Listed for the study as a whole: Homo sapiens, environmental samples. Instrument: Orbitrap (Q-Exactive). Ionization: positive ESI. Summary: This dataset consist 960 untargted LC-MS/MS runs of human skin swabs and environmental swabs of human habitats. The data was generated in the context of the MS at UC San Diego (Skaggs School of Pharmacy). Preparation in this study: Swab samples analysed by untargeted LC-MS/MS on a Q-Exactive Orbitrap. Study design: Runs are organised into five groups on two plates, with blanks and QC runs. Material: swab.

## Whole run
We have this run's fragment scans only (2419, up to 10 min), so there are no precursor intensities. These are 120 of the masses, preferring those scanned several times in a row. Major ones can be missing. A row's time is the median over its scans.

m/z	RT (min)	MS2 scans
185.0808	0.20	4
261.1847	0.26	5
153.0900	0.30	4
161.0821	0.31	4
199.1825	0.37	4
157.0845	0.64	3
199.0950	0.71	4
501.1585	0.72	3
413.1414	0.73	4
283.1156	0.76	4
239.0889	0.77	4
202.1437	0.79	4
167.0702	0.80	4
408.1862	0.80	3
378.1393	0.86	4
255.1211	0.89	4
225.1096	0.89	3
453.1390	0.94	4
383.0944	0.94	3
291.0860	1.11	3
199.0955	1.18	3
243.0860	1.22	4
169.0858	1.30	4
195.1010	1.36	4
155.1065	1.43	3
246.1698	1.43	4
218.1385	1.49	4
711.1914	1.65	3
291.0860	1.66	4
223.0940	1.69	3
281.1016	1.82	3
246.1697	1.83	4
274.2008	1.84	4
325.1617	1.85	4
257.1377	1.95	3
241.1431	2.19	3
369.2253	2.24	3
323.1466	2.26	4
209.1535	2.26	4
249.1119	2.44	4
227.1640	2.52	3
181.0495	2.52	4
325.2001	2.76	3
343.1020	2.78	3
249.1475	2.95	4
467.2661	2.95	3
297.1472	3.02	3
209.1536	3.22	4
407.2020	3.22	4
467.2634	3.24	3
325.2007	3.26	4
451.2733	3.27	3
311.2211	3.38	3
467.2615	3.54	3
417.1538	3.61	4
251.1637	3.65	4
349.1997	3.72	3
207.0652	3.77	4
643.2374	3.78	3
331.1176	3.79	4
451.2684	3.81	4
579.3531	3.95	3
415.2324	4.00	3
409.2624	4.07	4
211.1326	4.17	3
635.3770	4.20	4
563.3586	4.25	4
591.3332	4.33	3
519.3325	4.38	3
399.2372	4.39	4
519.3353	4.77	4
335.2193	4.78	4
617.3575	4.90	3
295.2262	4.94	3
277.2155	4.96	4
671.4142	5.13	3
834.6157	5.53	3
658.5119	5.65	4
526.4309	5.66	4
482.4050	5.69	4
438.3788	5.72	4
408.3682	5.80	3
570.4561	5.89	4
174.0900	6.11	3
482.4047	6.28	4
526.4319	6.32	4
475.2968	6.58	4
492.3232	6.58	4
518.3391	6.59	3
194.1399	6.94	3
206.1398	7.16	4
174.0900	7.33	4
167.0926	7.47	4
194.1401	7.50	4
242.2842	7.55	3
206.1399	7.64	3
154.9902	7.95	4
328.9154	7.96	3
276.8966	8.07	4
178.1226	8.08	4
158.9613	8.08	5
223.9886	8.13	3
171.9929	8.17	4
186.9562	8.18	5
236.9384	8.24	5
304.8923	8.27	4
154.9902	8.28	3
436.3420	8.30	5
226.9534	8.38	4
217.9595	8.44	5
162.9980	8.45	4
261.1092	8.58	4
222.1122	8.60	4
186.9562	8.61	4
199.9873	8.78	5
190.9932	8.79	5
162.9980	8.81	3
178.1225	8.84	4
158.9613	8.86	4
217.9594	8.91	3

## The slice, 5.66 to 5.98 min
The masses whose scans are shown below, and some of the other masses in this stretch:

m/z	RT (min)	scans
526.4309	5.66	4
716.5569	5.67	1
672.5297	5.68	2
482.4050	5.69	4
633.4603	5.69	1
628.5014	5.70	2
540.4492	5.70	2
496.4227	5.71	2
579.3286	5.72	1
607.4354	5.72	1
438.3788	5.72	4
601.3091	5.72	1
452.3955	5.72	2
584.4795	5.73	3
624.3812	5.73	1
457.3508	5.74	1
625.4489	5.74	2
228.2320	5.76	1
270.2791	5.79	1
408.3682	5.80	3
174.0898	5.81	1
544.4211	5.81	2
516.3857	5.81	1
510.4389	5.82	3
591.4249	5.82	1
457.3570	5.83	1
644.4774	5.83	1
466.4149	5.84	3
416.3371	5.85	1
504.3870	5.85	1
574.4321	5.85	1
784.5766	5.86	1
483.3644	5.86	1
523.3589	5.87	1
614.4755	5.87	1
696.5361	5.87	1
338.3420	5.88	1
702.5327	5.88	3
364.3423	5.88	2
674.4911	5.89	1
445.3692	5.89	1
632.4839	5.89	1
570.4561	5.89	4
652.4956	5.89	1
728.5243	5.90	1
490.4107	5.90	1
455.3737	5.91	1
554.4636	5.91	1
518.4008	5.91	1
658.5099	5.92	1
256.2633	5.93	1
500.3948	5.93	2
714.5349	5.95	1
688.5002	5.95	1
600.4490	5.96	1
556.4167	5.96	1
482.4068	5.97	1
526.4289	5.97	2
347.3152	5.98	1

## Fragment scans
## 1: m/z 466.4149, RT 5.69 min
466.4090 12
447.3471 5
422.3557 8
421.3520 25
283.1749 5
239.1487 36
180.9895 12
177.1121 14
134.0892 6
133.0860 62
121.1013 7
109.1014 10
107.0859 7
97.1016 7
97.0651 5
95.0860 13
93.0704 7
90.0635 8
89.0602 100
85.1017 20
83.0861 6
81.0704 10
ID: Fragments with one fitting formula: 109.1014 C8H13+, 107.0859 C8H11+, 97.1016 C7H13+, 97.0651 C6H9O+, 95.0860 C7H11+, 93.0704 C7H9+, 89.0602 C4H9O2+, 85.1017 C6H13+, 83.0861 C6H11+, 81.0704 C6H9+. Possible markers: 89.0602 (polyethylene glycol unit).

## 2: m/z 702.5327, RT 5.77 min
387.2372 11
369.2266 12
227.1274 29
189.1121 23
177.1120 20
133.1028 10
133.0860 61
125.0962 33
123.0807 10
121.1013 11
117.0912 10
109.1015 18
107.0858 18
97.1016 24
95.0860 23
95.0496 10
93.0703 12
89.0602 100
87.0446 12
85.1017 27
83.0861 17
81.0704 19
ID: Best ion formula, uncertain: C35H76NO12+. This scan alone may not settle the call. (p = 0.71).
Peak formulas, by exact mass:
  369.2266 C20H33O6+
  227.1274 C12H19O4+
  189.1121 C9H17O4+
  177.1120 C8H17O4+
  117.0912 C6H13O2+
  109.1015 C8H13+
  107.0858 C8H11+
  97.1016 C7H13+
  95.0860 C7H11+
  95.0496 C6H7O+
  93.0703 C7H9+
  89.0602 C4H9O2+
  87.0446 C4H7O2+
  85.1017 C6H13+
  83.0861 C6H11+
  81.0704 C6H9+

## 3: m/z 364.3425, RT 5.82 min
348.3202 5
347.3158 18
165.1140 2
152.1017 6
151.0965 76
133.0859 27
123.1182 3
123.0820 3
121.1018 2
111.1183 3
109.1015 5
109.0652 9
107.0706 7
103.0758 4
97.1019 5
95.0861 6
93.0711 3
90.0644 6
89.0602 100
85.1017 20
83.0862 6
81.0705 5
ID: Tentatively 2-[2-(2-tetradecoxyethoxy)ethoxy]ethanol, CCCCCCCCCCCCCCOCCOCCOCCO or a related isomer (C20H42O4, [M+NH4]+). (p = 0.60). Class: Organooxygen compounds.
Peak formulas, by exact mass:
  347.3158 C20H43O4+ (NH3 lost)
  151.0965 C6H15O4+
  109.1015 C8H13+
  109.0652 C7H9O+
  107.0706 C4H11O3+
  103.0758 C5H11O2+
  97.1019 C7H13+
  95.0861 C7H11+
  85.1017 C6H13+
  83.0862 C6H11+
  81.0705 C6H9+

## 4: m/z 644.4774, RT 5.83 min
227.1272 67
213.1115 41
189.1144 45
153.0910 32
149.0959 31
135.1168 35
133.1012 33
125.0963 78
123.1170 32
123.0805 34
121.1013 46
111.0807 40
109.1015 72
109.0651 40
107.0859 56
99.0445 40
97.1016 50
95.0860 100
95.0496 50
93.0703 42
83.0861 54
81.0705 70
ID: Fragments with one fitting formula: 135.1168 C10H15+, 123.1170 C9H15+, 111.0807 C7H11O+, 109.1015 C8H13+, 109.0651 C7H9O+, 107.0859 C8H11+, 99.0445 C5H7O2+, 97.1016 C7H13+, 95.0860 C7H11+, 95.0496 C6H7O+, 93.0703 C7H9+, 83.0861 C6H11+, 81.0705 C6H9+.

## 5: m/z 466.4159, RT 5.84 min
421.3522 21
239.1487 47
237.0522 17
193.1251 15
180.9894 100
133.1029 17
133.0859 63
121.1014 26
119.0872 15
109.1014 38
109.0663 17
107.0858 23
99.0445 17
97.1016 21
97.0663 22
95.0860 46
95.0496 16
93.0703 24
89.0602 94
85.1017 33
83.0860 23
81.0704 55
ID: Fragments with one fitting formula: 109.1014 C8H13+, 107.0858 C8H11+, 99.0445 C5H7O2+, 97.1016 C7H13+, 95.0860 C7H11+, 95.0496 C6H7O+, 93.0703 C7H9+, 89.0602 C4H9O2+, 85.1017 C6H13+, 83.0860 C6H11+, 81.0704 C6H9+. Possible markers: 89.0602 (polyethylene glycol unit).

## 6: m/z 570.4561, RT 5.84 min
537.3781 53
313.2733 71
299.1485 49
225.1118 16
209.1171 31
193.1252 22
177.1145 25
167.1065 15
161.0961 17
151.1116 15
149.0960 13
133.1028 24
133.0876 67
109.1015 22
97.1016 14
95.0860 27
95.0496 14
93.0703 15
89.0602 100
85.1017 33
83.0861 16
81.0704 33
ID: Best ion formula, uncertain: C29H64NO9+. (p = 0.53).
Peak formulas, by exact mass:
  313.2733 C19H37O3+
  225.1118 C12H17O4+
  209.1171 C12H17O3+
  177.1145 C11H15NO+•
  167.1065 C10H15O2+
  161.0961 C11H13O+
  151.1116 C10H15O+
  109.1015 C8H13+
  97.1016 C7H13+
  95.0860 C7H11+
  95.0496 C6H7O+
  93.0703 C7H9+
  89.0602 C4H9O2+
  85.1017 C6H13+
  83.0861 C6H11+
  81.0704 C6H9+

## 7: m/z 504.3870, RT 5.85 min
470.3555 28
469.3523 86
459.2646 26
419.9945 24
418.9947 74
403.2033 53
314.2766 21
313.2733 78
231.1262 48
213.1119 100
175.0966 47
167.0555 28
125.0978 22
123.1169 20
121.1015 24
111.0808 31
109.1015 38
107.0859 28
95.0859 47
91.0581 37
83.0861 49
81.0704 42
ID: Ion formula C27H54NO7+; adduct and structure open. (p = 0.99). Class: Glycerolipids.
Peak formulas, by exact mass:
  469.3523 C27H49O6+ (H2O + NH3 lost)
  313.2733 C19H37O3+
  231.1262 C14H17NO2+•
  213.1119 C11H17O4+
  175.0966 C8H15O4+
  167.0555 C5H11O6+
  123.1169 C9H15+
  111.0808 C7H11O+
  109.1015 C8H13+
  107.0859 C8H11+
  95.0859 C7H11+
  83.0861 C6H11+
  81.0704 C6H9+

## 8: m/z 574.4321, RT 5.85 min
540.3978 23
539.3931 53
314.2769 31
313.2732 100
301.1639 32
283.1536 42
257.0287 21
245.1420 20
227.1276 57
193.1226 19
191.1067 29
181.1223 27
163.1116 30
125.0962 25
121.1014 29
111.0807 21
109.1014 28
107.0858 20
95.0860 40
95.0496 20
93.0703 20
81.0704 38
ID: Best ion formula, uncertain: C31H60NO8+. This scan alone may not settle the call. (p = 0.81).
Peak formulas, by exact mass:
  539.3931 C31H55O7+ (H2O + NH3 lost)
  313.2732 C19H37O3+
  301.1639 C15H25O6+
  283.1536 C15H23O5+
  245.1420 C15H19NO2+•
  227.1276 C12H19O4+
  193.1226 C12H17O2+
  191.1067 C12H15O2+
  181.1223 C11H17O2+
  163.1116 C11H15O+
  111.0807 C7H11O+
  109.1014 C8H13+
  107.0858 C8H11+
  95.0860 C7H11+
  95.0496 C6H7O+
  93.0703 C7H9+
  81.0704 C6H9+

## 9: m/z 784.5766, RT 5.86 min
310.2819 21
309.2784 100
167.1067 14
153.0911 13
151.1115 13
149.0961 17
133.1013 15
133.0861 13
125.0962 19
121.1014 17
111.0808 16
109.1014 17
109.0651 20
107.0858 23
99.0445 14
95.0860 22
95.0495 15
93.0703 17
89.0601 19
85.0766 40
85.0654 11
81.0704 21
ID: C40H82NO13+; most likely C40H78O13 as [M+NH4]+. No structure assigned. This scan alone may not settle the call. (p = 0.90).
Peak formulas, by exact mass:
  309.2784 C20H37O2+
  167.1067 C10H15O2+
  151.1115 C10H15O+
  111.0808 C7H11O+
  109.1014 C8H13+
  109.0651 C7H9O+
  107.0858 C8H11+
  99.0445 C5H7O2+
  95.0860 C7H11+
  95.0495 C6H7O+
  93.0703 C7H9+
  89.0601 C4H9O2+
  85.0654 C5H9O+
  81.0704 C6H9+
Possible structures for C40H78O13 [M+NH4]+ (probability):
  16% CCCCCCCCC=CCCCCCCCC(=O)OCCOCCOCCOCCOCCOCCOCCOCCOCCOCCOCCO (in silico)
  84% none of these

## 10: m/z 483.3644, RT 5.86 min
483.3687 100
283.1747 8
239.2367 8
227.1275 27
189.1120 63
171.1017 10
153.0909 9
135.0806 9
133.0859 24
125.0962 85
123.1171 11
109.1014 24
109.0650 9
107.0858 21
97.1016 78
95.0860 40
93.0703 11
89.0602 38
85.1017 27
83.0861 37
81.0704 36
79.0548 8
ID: Fragments with one fitting formula: 123.1171 C9H15+, 109.1014 C8H13+, 109.0650 C7H9O+, 107.0858 C8H11+, 97.1016 C7H13+, 95.0860 C7H11+, 93.0703 C7H9+, 89.0602 C4H9O2+, 85.1017 C6H13+, 83.0861 C6H11+, 81.0704 C6H9+, 79.0548 C6H7+. Possible markers: 89.0602 (polyethylene glycol unit).

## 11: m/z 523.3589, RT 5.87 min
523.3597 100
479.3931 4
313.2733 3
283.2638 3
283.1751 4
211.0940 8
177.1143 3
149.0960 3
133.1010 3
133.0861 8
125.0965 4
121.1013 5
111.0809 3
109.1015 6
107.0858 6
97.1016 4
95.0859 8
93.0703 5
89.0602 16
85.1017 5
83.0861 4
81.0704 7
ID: Best ion formula, uncertain: C28H52NaO7+.
Peak formulas, by exact mass:
  523.3597 precursor
  313.2733 C19H37O3+
  283.2638 C18H35O2+
  283.1751 C12H27O7+
  211.0940 C9H16NaO4+
  111.0809 C7H11O+
  109.1015 C8H13+
  107.0858 C8H11+
  97.1016 C7H13+
  95.0859 C7H11+
  93.0703 C7H9+
  85.1017 C6H13+
  83.0861 C6H11+
  81.0704 C6H9+

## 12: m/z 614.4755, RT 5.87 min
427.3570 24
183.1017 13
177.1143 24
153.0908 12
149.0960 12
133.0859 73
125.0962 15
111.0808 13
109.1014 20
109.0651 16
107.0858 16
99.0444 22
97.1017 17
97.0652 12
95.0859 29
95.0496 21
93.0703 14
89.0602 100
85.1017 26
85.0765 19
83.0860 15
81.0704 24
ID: Fragments with one fitting formula: 111.0808 C7H11O+, 109.1014 C8H13+, 109.0651 C7H9O+, 107.0858 C8H11+, 99.0444 C5H7O2+, 97.1017 C7H13+, 97.0652 C6H9O+, 95.0859 C7H11+, 95.0496 C6H7O+, 93.0703 C7H9+, 89.0602 C4H9O2+, 85.1017 C6H13+, 85.0765 C4H9N2+, 83.0860 C6H11+, 81.0704 C6H9+. Possible markers: 89.0602 (polyethylene glycol unit).

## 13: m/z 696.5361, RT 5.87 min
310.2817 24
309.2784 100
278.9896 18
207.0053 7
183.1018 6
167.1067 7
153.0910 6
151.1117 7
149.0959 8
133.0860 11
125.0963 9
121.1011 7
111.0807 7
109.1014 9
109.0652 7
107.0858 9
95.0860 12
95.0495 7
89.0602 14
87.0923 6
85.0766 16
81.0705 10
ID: Fragments with one fitting formula: 111.0807 C7H11O+, 109.1014 C8H13+, 109.0652 C7H9O+, 107.0858 C8H11+, 95.0860 C7H11+, 95.0495 C6H7O+, 89.0602 C4H9O2+, 87.0923 C4H11N2+, 85.0766 C4H9N2+, 81.0705 C6H9+.

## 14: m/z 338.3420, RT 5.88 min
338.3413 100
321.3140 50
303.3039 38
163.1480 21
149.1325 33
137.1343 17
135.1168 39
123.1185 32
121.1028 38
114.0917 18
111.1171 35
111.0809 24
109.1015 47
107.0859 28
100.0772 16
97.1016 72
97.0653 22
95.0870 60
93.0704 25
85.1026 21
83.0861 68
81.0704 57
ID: C22H44NO+; most likely C22H43NO as [M+H]+. No structure assigned. (p = 0.97). Class: Fatty Acyls.
Peak formulas, by exact mass:
  338.3413 precursor
  321.3140 C22H41O+ (NH3 lost)
  303.3039 C22H39+ (H2O + NH3 lost)
  163.1480 C12H19+
  149.1325 C11H17+
  135.1168 C10H15+
  114.0917 C6H12NO+
  111.1171 C8H15+
  111.0809 C7H11O+
  109.1015 C8H13+
  107.0859 C8H11+
  97.1016 C7H13+
  97.0653 C6H9O+
  93.0704 C7H9+
  83.0861 C6H11+
  81.0704 C6H9+

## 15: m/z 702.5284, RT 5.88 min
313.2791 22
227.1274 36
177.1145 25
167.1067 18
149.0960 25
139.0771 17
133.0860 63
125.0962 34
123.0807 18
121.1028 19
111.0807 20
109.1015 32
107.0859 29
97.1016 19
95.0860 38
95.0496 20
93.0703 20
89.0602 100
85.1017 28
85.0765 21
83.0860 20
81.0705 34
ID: Fragments with one fitting formula: 111.0807 C7H11O+, 109.1015 C8H13+, 107.0859 C8H11+, 97.1016 C7H13+, 95.0860 C7H11+, 95.0496 C6H7O+, 93.0703 C7H9+, 89.0602 C4H9O2+, 85.1017 C6H13+, 85.0765 C4H9N2+, 83.0860 C6H11+, 81.0705 C6H9+. Possible markers: 89.0602 (polyethylene glycol unit).

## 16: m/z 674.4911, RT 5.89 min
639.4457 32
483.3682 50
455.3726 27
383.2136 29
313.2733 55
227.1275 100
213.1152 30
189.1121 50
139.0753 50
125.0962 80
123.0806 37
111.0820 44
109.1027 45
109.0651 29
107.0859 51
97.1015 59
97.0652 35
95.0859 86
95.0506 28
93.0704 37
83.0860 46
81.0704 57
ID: Fragments with one fitting formula: 109.0651 C7H9O+, 107.0859 C8H11+, 97.1015 C7H13+, 97.0652 C6H9O+, 95.0859 C7H11+, 93.0704 C7H9+, 83.0860 C6H11+, 81.0704 C6H9+.

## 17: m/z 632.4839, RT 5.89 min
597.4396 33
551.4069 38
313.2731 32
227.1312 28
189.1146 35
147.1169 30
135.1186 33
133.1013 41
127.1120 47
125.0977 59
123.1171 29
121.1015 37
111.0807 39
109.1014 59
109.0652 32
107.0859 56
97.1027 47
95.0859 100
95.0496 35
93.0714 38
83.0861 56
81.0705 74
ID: Fragments with one fitting formula: 147.1169 C11H15+, 127.1120 C8H15O+, 123.1171 C9H15+, 111.0807 C7H11O+, 109.1014 C8H13+, 109.0652 C7H9O+, 107.0859 C8H11+, 95.0859 C7H11+, 95.0496 C6H7O+, 83.0861 C6H11+, 81.0705 C6H9+.

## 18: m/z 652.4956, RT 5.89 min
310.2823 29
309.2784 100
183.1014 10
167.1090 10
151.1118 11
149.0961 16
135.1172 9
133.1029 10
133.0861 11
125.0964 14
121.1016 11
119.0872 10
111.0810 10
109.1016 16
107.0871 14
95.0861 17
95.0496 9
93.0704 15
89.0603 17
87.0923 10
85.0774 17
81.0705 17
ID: Best ion formula, uncertain: C34H70NO10+. This ion alone may not settle the call. (p = 0.62).
Peak formulas, by exact mass:
  309.2784 C20H37O2+
  183.1014 C10H15O3+
  151.1118 C10H15O+
  135.1172 C10H15+
  111.0810 C7H11O+
  109.1016 C8H13+
  95.0861 C7H11+
  95.0496 C6H7O+
  93.0704 C7H9+
  81.0705 C6H9+

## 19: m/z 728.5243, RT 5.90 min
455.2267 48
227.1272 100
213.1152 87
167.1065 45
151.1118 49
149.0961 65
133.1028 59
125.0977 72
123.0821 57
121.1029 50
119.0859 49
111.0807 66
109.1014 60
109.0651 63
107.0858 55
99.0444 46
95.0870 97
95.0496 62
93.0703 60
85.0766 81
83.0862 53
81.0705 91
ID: Fragments with one fitting formula: 119.0859 C9H11+, 111.0807 C7H11O+, 109.1014 C8H13+, 109.0651 C7H9O+, 107.0858 C8H11+, 99.0444 C5H7O2+, 95.0496 C6H7O+, 93.0703 C7H9+, 85.0766 C4H9N2+, 83.0862 C6H11+, 81.0705 C6H9+.

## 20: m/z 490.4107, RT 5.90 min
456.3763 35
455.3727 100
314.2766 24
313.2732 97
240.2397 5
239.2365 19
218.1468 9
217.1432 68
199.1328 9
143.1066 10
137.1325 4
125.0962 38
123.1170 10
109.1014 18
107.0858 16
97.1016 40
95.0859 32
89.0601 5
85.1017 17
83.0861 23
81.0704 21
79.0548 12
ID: Best ion formula, uncertain: C27H56NO6+.
Peak formulas, by exact mass:
  455.3727 C27H51O5+ (H2O + NH3 lost)
  313.2732 C19H37O3+
  239.2365 C16H31O+
  217.1432 C11H21O4+
  199.1328 C11H19O3+
  143.1066 C8H15O2+
  137.1325 C10H17+
  123.1170 C9H15+
  109.1014 C8H13+
  107.0858 C8H11+
  97.1016 C7H13+
  95.0859 C7H11+
  85.1017 C6H13+
  83.0861 C6H11+
  81.0704 C6H9+
  79.0548 C6H7+

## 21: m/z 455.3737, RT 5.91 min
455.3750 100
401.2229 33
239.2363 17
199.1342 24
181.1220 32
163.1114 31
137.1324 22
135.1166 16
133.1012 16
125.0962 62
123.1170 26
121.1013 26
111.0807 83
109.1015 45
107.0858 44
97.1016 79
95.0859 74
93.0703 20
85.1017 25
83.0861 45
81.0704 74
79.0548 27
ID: Best ion formula, uncertain: C27H51O5+. This ion alone may not settle the call. (p = 0.81).
Peak formulas, by exact mass:
  455.3750 precursor
  239.2363 C16H31O+
  181.1220 C11H17O2+
  163.1114 C11H15O+
  137.1324 C10H17+
  135.1166 C10H15+
  123.1170 C9H15+
  111.0807 C7H11O+
  109.1015 C8H13+
  107.0858 C8H11+
  97.1016 C7H13+
  95.0859 C7H11+
  93.0703 C7H9+
  85.1017 C6H13+
  83.0861 C6H11+
  81.0704 C6H9+
  79.0548 C6H7+

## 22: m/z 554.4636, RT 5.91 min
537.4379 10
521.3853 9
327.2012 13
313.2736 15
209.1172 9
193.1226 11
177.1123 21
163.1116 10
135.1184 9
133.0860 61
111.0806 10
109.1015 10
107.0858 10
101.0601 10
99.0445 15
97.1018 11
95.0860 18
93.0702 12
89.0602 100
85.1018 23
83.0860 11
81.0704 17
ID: C29H64NO8+; most likely C29H60O8 as [M+NH4]+. No structure assigned. (p = 0.85). Class: Organooxygen compounds. This scan alone may not settle the call.
Peak formulas, by exact mass:
  537.4379 C29H61O8+ (NH3 lost)
  327.2012 C14H31O8+
  209.1172 C12H17O3+
  193.1226 C12H17O2+
  163.1116 C11H15O+
  111.0806 C7H11O+
  109.1015 C8H13+
  107.0858 C8H11+
  101.0601 C5H9O2+
  99.0445 C5H7O2+
  97.1018 C7H13+
  95.0860 C7H11+
  93.0702 C7H9+
  85.1018 C6H13+
  83.0860 C6H11+
  81.0704 C6H9+

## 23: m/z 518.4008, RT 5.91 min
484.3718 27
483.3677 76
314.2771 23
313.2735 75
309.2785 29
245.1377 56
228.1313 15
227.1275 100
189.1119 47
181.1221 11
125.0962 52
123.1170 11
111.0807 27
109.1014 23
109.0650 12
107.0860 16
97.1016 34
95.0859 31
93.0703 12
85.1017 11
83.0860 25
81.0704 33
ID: Best ion formula, uncertain: C28H56NO7+.
Peak formulas, by exact mass:
  483.3677 C28H51O6+ (H2O + NH3 lost)
  313.2735 C19H37O3+
  309.2785 C20H37O2+
  245.1377 C12H21O5+
  227.1275 C12H19O4+
  189.1119 C9H17O4+
  181.1221 C11H17O2+
  123.1170 C9H15+
  111.0807 C7H11O+
  109.1014 C8H13+
  109.0650 C7H9O+
  107.0860 C8H11+
  97.1016 C7H13+
  95.0859 C7H11+
  93.0703 C7H9+
  85.1017 C6H13+
  83.0860 C6H11+
  81.0704 C6H9+

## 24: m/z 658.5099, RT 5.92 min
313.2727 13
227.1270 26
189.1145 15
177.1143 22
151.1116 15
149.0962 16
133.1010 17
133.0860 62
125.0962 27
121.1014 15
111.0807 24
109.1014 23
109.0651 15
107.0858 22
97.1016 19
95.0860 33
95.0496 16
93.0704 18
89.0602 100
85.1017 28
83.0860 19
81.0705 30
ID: Best ion formula, uncertain: C33H72NO11+. This scan alone may not settle the call. (p = 0.81).
Peak formulas, by exact mass:
  313.2727 C19H37O3+
  227.1270 C12H19O4+
  189.1145 C12H15NO+•
  177.1143 C11H15NO+•
  151.1116 C10H15O+
  111.0807 C7H11O+
  109.1014 C8H13+
  109.0651 C7H9O+
  107.0858 C8H11+
  97.1016 C7H13+
  95.0860 C7H11+
  95.0496 C6H7O+
  93.0704 C7H9+
  89.0602 C4H9O2+
  85.1017 C6H13+
  83.0860 C6H11+
  81.0705 C6H9+

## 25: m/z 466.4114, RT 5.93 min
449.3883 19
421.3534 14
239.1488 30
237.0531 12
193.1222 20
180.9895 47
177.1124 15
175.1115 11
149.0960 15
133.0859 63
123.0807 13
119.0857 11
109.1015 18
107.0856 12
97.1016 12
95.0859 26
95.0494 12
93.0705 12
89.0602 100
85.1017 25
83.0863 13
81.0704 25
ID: Tentatively CCCCCCCCCCCCCCCOCCOCCOCCOCCOCCO or a related isomer (C25H52O6, [M+NH4]+). (p = 0.51). Class: Organooxygen compounds. This scan alone may not settle the call.
Peak formulas, by exact mass:
  421.3534 C23H49O6+ (C2H7N lost)
  239.1488 C10H23O6+
  193.1222 C12H17O2+
  175.1115 C12H15O+
  119.0857 C9H11+
  109.1015 C8H13+
  107.0856 C8H11+
  97.1016 C7H13+
  95.0859 C7H11+
  95.0494 C6H7O+
  93.0705 C7H9+
  85.1017 C6H13+
  83.0863 C6H11+
  81.0704 C6H9+
Possible structures for C25H52O6 [M+NH4]+ (probability):
  28% CCCCCCCCCCCCCCCOCCOCCOCCOCCOCCO
  72% none of these

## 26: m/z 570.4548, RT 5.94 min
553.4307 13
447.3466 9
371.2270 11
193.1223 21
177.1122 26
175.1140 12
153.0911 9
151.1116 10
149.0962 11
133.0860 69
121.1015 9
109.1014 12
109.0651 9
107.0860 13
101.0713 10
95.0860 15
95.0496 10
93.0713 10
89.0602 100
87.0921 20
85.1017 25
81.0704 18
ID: Best ion formula, uncertain: C29H64NO9+. This scan alone may not settle the call. (p = 0.71).
Peak formulas, by exact mass:
  553.4307 C29H61O9+ (NH3 lost)
  371.2270 C16H35O9+
  193.1223 C12H17O2+
  177.1122 C8H17O4+
  151.1116 C10H15O+
  109.1014 C8H13+
  109.0651 C7H9O+
  107.0860 C8H11+
  95.0860 C7H11+
  95.0496 C6H7O+
  89.0602 C4H9O2+
  85.1017 C6H13+
  81.0704 C6H9+

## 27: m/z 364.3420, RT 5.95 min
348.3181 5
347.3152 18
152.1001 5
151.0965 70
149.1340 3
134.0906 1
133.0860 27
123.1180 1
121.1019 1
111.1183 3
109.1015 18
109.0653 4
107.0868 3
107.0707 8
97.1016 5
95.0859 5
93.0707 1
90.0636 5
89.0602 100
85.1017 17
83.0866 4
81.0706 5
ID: Tentatively 2-[2-(2-tetradecoxyethoxy)ethoxy]ethanol, CCCCCCCCCCCCCCOCCOCCOCCO or a related isomer (C20H42O4, [M+NH4]+). (p = 0.60). Class: Organooxygen compounds.
Peak formulas, by exact mass:
  347.3152 C20H43O4+ (NH3 lost)
  151.0965 C6H15O4+
  109.1015 C8H13+
  109.0653 C7H9O+
  107.0707 C4H11O3+
  97.1016 C7H13+
  95.0859 C7H11+
  85.1017 C6H13+
  81.0706 C6H9+

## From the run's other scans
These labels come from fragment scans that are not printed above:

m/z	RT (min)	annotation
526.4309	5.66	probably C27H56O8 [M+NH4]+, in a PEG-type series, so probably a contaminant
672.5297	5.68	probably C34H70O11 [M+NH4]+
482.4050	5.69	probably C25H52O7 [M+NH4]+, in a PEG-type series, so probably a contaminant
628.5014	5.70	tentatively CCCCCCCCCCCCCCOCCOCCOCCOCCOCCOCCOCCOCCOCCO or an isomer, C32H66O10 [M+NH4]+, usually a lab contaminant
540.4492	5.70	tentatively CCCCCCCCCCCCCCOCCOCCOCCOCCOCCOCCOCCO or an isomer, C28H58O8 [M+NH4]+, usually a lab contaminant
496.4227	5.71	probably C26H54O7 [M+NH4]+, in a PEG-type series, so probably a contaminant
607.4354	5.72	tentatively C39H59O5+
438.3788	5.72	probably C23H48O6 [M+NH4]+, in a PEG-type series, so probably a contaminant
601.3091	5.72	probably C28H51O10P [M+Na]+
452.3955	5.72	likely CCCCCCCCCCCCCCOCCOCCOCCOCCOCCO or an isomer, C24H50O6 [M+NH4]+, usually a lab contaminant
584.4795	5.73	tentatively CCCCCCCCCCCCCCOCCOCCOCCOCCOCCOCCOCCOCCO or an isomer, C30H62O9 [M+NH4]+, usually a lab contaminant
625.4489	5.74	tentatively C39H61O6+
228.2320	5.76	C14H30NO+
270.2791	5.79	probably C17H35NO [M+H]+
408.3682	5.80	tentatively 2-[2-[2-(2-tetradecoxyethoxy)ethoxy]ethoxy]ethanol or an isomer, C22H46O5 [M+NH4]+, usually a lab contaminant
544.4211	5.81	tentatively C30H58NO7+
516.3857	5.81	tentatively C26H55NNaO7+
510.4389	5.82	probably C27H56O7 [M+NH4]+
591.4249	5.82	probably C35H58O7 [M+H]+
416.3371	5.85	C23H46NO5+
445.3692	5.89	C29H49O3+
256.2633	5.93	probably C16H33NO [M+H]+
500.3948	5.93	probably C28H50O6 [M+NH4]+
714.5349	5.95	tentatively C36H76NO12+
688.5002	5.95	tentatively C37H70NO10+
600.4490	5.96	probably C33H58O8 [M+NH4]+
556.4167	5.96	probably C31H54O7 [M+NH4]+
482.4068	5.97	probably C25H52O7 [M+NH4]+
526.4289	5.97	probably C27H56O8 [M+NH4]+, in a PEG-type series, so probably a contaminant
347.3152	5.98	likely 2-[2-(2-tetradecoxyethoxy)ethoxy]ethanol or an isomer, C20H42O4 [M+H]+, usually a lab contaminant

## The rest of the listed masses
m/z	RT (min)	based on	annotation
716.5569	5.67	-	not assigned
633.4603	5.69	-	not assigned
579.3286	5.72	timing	probably [M+H]+ of the molecule that gives 601.3091 (C28H51O10P)
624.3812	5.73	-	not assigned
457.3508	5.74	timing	probably [M+Na]+ of the molecule that gives 452.3955 (likely CCCCCCCCCCCCCCOCCOCCOCCOCCOCCO or an isomer), usually a lab contaminant
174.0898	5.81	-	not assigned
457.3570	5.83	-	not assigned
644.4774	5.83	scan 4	not assigned
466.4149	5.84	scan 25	tentatively CCCCCCCCCCCCCCCOCCOCCOCCOCCOCCO or an isomer, C25H52O6 [M+NH4]+, usually a lab contaminant
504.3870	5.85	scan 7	C27H54NO7+
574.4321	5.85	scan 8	tentatively C31H60NO8+
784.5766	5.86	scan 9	probably C40H78O13 [M+NH4]+
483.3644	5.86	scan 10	not assigned
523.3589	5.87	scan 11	tentatively C28H52NaO7+
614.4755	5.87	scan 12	not assigned
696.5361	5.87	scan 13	not assigned
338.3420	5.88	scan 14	probably C22H43NO [M+H]+
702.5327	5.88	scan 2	tentatively C35H76NO12+
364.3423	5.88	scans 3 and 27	tentatively 2-[2-(2-tetradecoxyethoxy)ethoxy]ethanol or an isomer, C20H42O4 [M+NH4]+, usually a lab contaminant
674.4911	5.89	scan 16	not assigned
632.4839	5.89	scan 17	not assigned
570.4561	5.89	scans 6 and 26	tentatively C29H64NO9+, in a PEG-type series, so probably a contaminant
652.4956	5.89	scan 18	tentatively C34H70NO10+
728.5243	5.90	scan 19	not assigned
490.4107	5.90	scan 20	tentatively C27H56NO6+
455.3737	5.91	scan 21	tentatively C27H51O5+
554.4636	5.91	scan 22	probably C29H60O8 [M+NH4]+
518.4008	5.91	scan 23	tentatively C28H56NO7+
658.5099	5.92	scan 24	tentatively C33H72NO11+

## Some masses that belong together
- At 5.72 min, 2 masses probably come from one molecule, C28H51O10P: 601.3091 [M+Na]+ and 579.3286 [M+H]+.
- At 5.72 min, 2 masses probably come from one molecule, likely CCCCCCCCCCCCCCOCCOCCOCCOCCOCCO or an isomer (C24H50O6), usually a lab contaminant: 452.3955 [M+NH4]+ and 457.3508 [M+Na]+.